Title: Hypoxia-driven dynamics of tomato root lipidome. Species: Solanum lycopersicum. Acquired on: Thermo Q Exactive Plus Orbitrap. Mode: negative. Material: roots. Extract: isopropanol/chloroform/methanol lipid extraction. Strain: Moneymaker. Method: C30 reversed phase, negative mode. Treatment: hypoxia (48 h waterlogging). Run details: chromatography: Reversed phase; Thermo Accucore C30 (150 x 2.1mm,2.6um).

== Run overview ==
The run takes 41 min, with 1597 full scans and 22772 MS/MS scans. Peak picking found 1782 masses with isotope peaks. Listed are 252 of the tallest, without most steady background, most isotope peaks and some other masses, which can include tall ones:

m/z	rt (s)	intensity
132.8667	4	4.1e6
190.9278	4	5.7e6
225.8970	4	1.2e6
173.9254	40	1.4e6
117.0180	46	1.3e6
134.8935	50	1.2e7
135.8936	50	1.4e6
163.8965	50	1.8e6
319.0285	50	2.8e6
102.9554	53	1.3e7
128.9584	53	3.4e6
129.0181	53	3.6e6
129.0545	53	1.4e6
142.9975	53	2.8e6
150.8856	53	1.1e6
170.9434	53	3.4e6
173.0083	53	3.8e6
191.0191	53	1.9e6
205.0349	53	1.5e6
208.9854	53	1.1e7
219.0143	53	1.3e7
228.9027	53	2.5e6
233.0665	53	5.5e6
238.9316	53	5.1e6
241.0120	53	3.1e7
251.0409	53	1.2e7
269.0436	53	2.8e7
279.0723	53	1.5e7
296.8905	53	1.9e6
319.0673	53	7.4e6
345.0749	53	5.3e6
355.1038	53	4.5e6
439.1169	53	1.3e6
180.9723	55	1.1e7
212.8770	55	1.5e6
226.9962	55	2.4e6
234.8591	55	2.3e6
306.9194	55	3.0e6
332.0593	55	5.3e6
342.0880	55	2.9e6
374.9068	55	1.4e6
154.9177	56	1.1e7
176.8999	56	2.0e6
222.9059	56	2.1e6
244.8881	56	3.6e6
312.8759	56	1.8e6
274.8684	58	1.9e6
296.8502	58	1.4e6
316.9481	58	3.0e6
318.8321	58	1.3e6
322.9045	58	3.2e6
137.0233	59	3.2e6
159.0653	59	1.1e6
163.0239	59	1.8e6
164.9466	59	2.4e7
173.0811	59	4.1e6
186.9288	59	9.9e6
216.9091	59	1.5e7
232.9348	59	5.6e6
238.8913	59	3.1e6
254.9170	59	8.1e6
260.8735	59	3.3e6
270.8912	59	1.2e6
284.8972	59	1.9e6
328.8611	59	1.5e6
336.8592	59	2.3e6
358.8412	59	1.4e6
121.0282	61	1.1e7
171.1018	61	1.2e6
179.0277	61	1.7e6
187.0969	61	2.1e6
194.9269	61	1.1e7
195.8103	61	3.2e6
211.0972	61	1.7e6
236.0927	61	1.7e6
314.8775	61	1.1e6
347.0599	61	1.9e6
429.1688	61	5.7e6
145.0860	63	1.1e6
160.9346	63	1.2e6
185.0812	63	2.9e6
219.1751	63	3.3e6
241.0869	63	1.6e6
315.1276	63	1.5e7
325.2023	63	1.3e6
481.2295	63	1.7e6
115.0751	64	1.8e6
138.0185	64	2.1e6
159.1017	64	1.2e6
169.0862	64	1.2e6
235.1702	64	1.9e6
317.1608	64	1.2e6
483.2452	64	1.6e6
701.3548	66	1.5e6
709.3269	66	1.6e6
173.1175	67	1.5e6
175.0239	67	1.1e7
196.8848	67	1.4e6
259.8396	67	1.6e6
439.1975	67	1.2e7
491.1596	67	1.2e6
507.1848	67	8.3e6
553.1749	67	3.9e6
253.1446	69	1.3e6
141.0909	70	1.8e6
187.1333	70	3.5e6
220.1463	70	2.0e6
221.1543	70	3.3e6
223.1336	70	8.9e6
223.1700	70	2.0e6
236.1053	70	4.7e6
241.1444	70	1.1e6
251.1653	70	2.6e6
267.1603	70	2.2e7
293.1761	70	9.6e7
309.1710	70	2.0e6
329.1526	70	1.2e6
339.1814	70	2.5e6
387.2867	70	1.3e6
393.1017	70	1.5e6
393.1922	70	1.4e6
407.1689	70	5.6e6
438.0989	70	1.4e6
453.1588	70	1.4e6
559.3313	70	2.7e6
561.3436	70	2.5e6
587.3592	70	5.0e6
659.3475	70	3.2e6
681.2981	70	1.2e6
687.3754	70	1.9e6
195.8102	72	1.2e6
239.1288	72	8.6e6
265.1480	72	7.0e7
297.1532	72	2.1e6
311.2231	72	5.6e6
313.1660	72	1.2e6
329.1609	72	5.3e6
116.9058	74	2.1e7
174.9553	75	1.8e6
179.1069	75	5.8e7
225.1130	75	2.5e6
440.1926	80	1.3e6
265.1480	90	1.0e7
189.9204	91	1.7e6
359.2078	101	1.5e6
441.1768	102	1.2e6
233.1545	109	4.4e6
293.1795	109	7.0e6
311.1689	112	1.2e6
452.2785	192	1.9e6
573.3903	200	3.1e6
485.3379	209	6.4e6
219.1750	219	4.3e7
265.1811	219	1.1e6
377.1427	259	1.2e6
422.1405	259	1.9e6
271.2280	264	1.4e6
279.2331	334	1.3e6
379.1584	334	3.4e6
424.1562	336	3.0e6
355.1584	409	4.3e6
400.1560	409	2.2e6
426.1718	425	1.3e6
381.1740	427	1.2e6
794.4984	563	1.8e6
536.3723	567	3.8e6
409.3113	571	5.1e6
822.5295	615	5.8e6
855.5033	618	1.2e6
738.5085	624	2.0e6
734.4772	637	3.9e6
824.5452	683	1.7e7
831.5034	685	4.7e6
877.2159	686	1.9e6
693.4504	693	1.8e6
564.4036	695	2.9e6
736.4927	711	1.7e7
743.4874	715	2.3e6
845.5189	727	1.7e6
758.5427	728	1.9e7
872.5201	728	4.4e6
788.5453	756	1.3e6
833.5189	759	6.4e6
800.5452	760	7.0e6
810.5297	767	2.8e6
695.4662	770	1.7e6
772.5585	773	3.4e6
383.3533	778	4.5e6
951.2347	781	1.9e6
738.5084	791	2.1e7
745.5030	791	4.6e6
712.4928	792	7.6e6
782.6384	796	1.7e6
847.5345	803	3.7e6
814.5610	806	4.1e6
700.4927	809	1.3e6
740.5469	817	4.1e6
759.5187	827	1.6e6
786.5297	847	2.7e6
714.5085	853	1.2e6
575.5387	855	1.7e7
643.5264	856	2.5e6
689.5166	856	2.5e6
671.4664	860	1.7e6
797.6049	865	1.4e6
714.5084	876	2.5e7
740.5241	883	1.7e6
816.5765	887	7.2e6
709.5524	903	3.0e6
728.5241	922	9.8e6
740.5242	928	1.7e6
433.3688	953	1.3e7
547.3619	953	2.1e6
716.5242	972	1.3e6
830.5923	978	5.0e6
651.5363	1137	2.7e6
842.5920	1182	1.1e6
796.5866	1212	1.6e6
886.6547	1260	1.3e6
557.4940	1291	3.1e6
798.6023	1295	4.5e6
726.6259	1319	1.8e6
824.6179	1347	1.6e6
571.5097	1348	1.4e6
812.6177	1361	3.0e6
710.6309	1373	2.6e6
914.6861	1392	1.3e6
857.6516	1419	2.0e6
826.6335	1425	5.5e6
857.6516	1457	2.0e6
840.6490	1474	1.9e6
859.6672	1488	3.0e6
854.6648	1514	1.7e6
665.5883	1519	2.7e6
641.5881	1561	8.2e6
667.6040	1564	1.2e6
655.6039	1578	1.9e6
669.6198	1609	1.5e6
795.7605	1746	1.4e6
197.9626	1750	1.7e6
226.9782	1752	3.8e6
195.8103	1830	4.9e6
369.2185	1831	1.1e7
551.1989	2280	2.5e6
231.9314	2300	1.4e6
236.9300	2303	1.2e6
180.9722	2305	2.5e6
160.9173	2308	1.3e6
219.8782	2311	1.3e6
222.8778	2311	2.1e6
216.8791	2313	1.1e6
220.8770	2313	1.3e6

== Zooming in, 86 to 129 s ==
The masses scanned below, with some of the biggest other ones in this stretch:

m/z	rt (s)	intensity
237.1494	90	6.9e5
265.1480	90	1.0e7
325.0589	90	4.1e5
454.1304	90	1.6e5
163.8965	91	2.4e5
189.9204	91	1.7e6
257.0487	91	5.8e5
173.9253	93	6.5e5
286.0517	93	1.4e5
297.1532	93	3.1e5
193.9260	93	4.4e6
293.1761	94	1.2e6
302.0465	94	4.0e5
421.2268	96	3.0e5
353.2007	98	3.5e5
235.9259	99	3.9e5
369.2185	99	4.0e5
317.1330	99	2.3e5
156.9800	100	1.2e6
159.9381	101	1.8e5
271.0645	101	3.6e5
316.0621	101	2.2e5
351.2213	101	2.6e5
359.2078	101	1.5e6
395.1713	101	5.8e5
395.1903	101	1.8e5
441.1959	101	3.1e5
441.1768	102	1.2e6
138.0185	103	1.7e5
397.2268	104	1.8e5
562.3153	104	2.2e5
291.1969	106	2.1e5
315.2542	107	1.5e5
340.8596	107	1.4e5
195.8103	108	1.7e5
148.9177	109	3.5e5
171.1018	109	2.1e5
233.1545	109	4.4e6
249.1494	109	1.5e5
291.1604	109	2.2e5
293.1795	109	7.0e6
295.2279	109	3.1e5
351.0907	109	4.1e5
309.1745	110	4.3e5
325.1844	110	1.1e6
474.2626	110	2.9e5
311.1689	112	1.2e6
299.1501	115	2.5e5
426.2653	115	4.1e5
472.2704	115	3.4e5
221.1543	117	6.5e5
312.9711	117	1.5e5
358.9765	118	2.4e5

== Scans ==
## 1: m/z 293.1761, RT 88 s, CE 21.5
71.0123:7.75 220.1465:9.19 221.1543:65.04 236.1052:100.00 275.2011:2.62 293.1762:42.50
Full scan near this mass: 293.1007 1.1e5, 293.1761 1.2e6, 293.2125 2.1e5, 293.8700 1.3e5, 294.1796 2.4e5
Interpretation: Composition C17H25O4-; not identified further.
Peak assignments:
  221.1543: C14H21O2- (loss of C3H4O2)
  236.1052: C13H16O4-•
  293.1762: precursor

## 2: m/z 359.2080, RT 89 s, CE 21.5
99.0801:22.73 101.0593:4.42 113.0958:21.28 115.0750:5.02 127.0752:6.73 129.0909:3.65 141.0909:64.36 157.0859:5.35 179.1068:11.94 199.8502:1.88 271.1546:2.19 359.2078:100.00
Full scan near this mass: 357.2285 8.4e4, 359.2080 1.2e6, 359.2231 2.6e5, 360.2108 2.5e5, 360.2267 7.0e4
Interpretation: Tentative composition C18H31O7-.

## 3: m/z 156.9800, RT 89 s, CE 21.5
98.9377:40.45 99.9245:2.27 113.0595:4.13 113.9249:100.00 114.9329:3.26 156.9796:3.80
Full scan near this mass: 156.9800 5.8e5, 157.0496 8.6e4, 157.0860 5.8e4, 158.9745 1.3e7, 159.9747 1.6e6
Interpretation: Likely inorganic or metal-containing ion.

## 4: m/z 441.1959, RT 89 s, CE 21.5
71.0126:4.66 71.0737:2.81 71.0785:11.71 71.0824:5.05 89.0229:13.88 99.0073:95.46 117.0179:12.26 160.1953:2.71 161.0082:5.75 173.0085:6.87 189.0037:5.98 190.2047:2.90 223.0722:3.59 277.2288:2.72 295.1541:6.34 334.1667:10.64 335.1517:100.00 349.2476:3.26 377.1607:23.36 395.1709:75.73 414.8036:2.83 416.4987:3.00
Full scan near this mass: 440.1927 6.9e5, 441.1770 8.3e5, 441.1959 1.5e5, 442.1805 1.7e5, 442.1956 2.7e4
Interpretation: Composition C21H30NO9-; not identified further. What was isolated is the M+1 isotope of that ion. The spectrum may be mixed.

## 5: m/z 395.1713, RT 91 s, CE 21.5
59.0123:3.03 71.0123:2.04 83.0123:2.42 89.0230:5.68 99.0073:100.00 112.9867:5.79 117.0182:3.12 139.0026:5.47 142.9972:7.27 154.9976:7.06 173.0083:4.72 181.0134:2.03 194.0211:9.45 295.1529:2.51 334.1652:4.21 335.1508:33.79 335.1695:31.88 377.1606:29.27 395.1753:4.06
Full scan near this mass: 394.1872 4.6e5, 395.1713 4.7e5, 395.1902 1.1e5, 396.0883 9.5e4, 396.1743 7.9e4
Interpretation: Tentative composition C20H27O8-.

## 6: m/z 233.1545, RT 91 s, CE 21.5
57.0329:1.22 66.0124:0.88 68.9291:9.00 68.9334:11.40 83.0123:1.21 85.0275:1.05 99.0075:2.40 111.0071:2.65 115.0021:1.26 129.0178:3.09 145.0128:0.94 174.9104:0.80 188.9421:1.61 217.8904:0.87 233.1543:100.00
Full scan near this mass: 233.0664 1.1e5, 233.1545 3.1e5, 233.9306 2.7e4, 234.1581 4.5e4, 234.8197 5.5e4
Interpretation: Tentative composition C15H21O2-. Another ion of the same compound would help confirm this.

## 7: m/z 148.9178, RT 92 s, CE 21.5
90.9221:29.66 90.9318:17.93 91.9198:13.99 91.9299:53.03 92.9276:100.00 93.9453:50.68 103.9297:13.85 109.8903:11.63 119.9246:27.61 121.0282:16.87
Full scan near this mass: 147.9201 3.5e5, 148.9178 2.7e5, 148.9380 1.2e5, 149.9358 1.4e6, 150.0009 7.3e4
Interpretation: Likely inorganic or metal-containing ion.

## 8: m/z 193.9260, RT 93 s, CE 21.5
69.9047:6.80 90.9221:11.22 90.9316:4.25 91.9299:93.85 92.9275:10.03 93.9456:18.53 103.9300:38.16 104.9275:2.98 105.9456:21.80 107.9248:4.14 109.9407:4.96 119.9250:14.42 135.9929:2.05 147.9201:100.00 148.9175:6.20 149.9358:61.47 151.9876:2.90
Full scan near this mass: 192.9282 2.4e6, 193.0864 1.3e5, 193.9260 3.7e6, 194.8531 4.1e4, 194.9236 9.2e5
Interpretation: Likely inorganic or metal-containing ion.

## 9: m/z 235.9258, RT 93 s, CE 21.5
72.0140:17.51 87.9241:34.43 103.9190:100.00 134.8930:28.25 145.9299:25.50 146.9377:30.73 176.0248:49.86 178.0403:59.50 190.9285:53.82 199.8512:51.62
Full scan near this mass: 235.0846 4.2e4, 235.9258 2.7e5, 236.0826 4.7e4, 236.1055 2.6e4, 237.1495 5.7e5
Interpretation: Likely inorganic or metal-containing ion.

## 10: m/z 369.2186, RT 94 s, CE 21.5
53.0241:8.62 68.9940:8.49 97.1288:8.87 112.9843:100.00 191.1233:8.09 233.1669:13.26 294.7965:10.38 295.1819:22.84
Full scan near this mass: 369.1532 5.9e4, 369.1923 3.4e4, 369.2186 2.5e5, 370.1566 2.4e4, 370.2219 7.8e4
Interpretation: Tentative composition C22H29N2O3-. A better scan would help confirm this. Much of the strong signal is not assigned to this ion.

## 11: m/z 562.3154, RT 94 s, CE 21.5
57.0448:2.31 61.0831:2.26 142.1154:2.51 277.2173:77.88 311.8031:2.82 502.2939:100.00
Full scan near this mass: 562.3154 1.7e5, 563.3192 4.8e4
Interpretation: lysophosphatidylcholine; LPC 18:3; C26H48NO7P; [M+HCOO]-.
Peak assignments:
  277.2173: C18H29O2-
  502.2939: C25H45NO7P- (loss of C2H4O2)

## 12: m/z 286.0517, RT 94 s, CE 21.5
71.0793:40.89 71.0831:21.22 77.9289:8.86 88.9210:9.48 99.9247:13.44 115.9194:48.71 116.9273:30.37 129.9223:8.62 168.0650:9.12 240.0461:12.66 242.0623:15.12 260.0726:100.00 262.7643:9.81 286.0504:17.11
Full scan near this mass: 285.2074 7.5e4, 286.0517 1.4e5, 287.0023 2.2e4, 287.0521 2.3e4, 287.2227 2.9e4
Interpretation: Losses from the precursor: CO2 to 242.0623, CH2O2 to 240.0461. No formula scored well. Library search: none.

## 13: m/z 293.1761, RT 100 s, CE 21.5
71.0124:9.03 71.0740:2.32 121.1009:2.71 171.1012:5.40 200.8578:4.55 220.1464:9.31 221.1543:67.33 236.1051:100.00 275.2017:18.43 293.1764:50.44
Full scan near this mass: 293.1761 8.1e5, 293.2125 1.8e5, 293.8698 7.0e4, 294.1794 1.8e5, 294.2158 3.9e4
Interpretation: C17H25O4-; most likely C17H26O4 as [M-H]-. No structure assigned.
Chance of each structure for C17H26O4 [M-H]-:
  36% CC(C)(C)C1=CC(O)(CCC(=O)O)C=C(C(C)(C)C)C1=O
  4% CCOC(=O)C1=CC(O)(C(C)(C)C)C(=O)C(C(C)(C)C)=C1
  4% (3,5-ditert-butyl-4-hydroxyphenyl) 3-hydroxypropanoate, CC(C)(C)c1cc(OC(=O)CCO)cc(C(C)(C)C)c1O
  56% none of these
Peak assignments:
  221.1543: C14H21O2- (loss of C3H4O2)
  236.1051: C13H16O4-•
  293.1764: precursor

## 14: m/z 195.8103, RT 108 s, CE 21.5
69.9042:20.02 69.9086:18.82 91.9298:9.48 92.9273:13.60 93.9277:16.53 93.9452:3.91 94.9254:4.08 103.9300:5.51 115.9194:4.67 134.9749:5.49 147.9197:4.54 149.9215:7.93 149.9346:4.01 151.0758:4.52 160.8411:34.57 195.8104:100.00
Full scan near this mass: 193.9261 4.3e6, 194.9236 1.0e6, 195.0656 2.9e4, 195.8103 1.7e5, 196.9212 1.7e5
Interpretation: Likely inorganic or metal-containing ion.

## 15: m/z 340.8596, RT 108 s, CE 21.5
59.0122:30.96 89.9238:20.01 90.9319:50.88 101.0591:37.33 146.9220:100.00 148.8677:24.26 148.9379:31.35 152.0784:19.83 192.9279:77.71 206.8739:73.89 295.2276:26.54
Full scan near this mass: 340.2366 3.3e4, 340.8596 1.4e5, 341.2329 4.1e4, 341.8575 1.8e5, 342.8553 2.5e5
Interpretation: Likely inorganic or metal-containing ion.

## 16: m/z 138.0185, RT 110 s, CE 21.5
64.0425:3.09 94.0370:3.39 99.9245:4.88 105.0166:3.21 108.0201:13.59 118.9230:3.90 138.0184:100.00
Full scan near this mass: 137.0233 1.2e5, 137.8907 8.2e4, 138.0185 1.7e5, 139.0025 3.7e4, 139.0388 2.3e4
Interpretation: Likely inorganic or metal-containing ion. A better scan would help confirm this.

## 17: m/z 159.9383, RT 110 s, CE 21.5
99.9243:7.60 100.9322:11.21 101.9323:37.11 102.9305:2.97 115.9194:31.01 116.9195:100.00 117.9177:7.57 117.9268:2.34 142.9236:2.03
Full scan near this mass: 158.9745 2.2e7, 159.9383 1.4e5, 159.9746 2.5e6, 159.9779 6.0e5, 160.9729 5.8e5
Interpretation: Likely inorganic or metal-containing ion. The spectrum may be mixed.

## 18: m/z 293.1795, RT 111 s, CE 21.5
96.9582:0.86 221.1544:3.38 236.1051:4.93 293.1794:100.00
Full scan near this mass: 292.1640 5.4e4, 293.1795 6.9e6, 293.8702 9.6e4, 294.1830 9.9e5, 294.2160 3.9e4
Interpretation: [M-H]- of C14H30O4S; probably Myristyl sulfate, CCCCCCCCCCCCCCOS(=O)(=O)O or a near isomer.

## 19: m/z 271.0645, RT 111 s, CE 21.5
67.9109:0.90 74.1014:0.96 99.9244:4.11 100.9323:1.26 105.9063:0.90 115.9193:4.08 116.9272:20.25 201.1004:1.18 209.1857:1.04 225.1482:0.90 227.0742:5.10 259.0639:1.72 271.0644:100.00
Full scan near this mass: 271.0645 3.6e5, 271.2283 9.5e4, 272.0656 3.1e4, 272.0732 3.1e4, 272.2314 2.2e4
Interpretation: Likely inorganic or metal-containing ion.

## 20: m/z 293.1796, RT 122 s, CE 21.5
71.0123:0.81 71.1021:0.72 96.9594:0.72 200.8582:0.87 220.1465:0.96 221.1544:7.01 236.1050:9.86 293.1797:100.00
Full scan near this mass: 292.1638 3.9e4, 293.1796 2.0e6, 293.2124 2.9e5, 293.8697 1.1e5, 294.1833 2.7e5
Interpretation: C14H30O4S, seen as [M-H]-. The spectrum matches Myristyl sulfate, CCCCCCCCCCCCCCOS(=O)(=O)O (MSI level 2). The spectrum does not place double bonds or branches.
Peak assignments:
  96.9594: HO4S-
  221.1544: C14H21O2-
  293.1797: precursor

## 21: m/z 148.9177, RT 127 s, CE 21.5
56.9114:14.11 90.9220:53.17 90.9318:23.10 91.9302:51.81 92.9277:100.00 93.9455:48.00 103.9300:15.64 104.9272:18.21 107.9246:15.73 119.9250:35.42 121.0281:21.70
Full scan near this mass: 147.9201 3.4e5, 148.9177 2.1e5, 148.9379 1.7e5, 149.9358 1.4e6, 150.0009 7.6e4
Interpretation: Likely inorganic or metal-containing ion.

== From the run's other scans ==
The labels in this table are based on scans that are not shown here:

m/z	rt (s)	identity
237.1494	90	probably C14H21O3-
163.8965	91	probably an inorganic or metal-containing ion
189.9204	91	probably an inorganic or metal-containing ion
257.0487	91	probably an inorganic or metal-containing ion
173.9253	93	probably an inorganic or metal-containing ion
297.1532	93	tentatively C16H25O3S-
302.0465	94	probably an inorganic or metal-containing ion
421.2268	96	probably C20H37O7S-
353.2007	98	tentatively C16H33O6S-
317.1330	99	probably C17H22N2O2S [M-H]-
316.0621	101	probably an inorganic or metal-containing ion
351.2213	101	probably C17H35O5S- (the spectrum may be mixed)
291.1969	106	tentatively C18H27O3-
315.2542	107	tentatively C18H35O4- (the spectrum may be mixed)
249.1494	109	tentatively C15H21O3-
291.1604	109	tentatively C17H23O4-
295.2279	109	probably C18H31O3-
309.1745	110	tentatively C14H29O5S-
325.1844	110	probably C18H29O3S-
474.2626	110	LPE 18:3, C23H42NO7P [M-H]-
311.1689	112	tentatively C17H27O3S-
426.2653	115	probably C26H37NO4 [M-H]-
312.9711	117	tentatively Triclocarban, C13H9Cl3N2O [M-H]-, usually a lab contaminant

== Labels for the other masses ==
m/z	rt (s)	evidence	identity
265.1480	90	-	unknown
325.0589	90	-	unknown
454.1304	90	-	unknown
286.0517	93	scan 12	unknown
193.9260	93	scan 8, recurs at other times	probably an inorganic or metal-containing ion (perhaps background, or a peak's tail)
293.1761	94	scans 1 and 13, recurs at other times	probably C17H26O4 [M-H]- (perhaps background, or a peak's tail)
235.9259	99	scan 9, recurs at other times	probably an inorganic or metal-containing ion (perhaps background, or a peak's tail)
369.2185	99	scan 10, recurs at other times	tentatively C22H29N2O3- (the spectrum may be mixed) (perhaps background, or a peak's tail)
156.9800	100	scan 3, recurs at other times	probably an inorganic or metal-containing ion (perhaps background, or a peak's tail)
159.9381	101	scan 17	probably an inorganic or metal-containing ion
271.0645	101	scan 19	probably an inorganic or metal-containing ion
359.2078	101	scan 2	tentatively C18H31O7-
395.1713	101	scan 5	tentatively C20H27O8-
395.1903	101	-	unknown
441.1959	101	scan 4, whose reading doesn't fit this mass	unknown
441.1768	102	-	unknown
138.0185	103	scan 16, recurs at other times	probably an inorganic or metal-containing ion (perhaps background, or a peak's tail)
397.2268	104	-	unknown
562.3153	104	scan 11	LPC 18:3, C26H48NO7P [M+HCOO]-
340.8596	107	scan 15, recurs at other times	probably an inorganic or metal-containing ion (perhaps background, or a peak's tail)
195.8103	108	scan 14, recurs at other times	probably an inorganic or metal-containing ion (perhaps background, or a peak's tail)
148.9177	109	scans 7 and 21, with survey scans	probably an isotope peak of 146.9206
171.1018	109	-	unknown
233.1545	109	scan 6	tentatively C15H21O2-
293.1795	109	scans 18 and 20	likely Myristyl sulfate or an isomer, C14H30O4S [M-H]-, usually a lab contaminant
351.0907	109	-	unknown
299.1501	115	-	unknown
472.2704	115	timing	probably [M+HCOO]- of the molecule that gives 426.2653 (C26H37NO4)
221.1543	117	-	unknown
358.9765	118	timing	probably [M+HCOO]- of the molecule that gives 312.9711 (tentatively Triclocarban), usually a lab contaminant

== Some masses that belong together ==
- At 115 s, 2 masses probably come from one molecule, C26H37NO4: 426.2653 [M-H]- and 472.2704 [M+HCOO]-.
- At 117 s, 2 masses probably come from one molecule, tentatively Triclocarban (C13H9Cl3N2O), usually a lab contaminant: 312.9711 [M-H]- and 358.9765 [M+HCOO]-.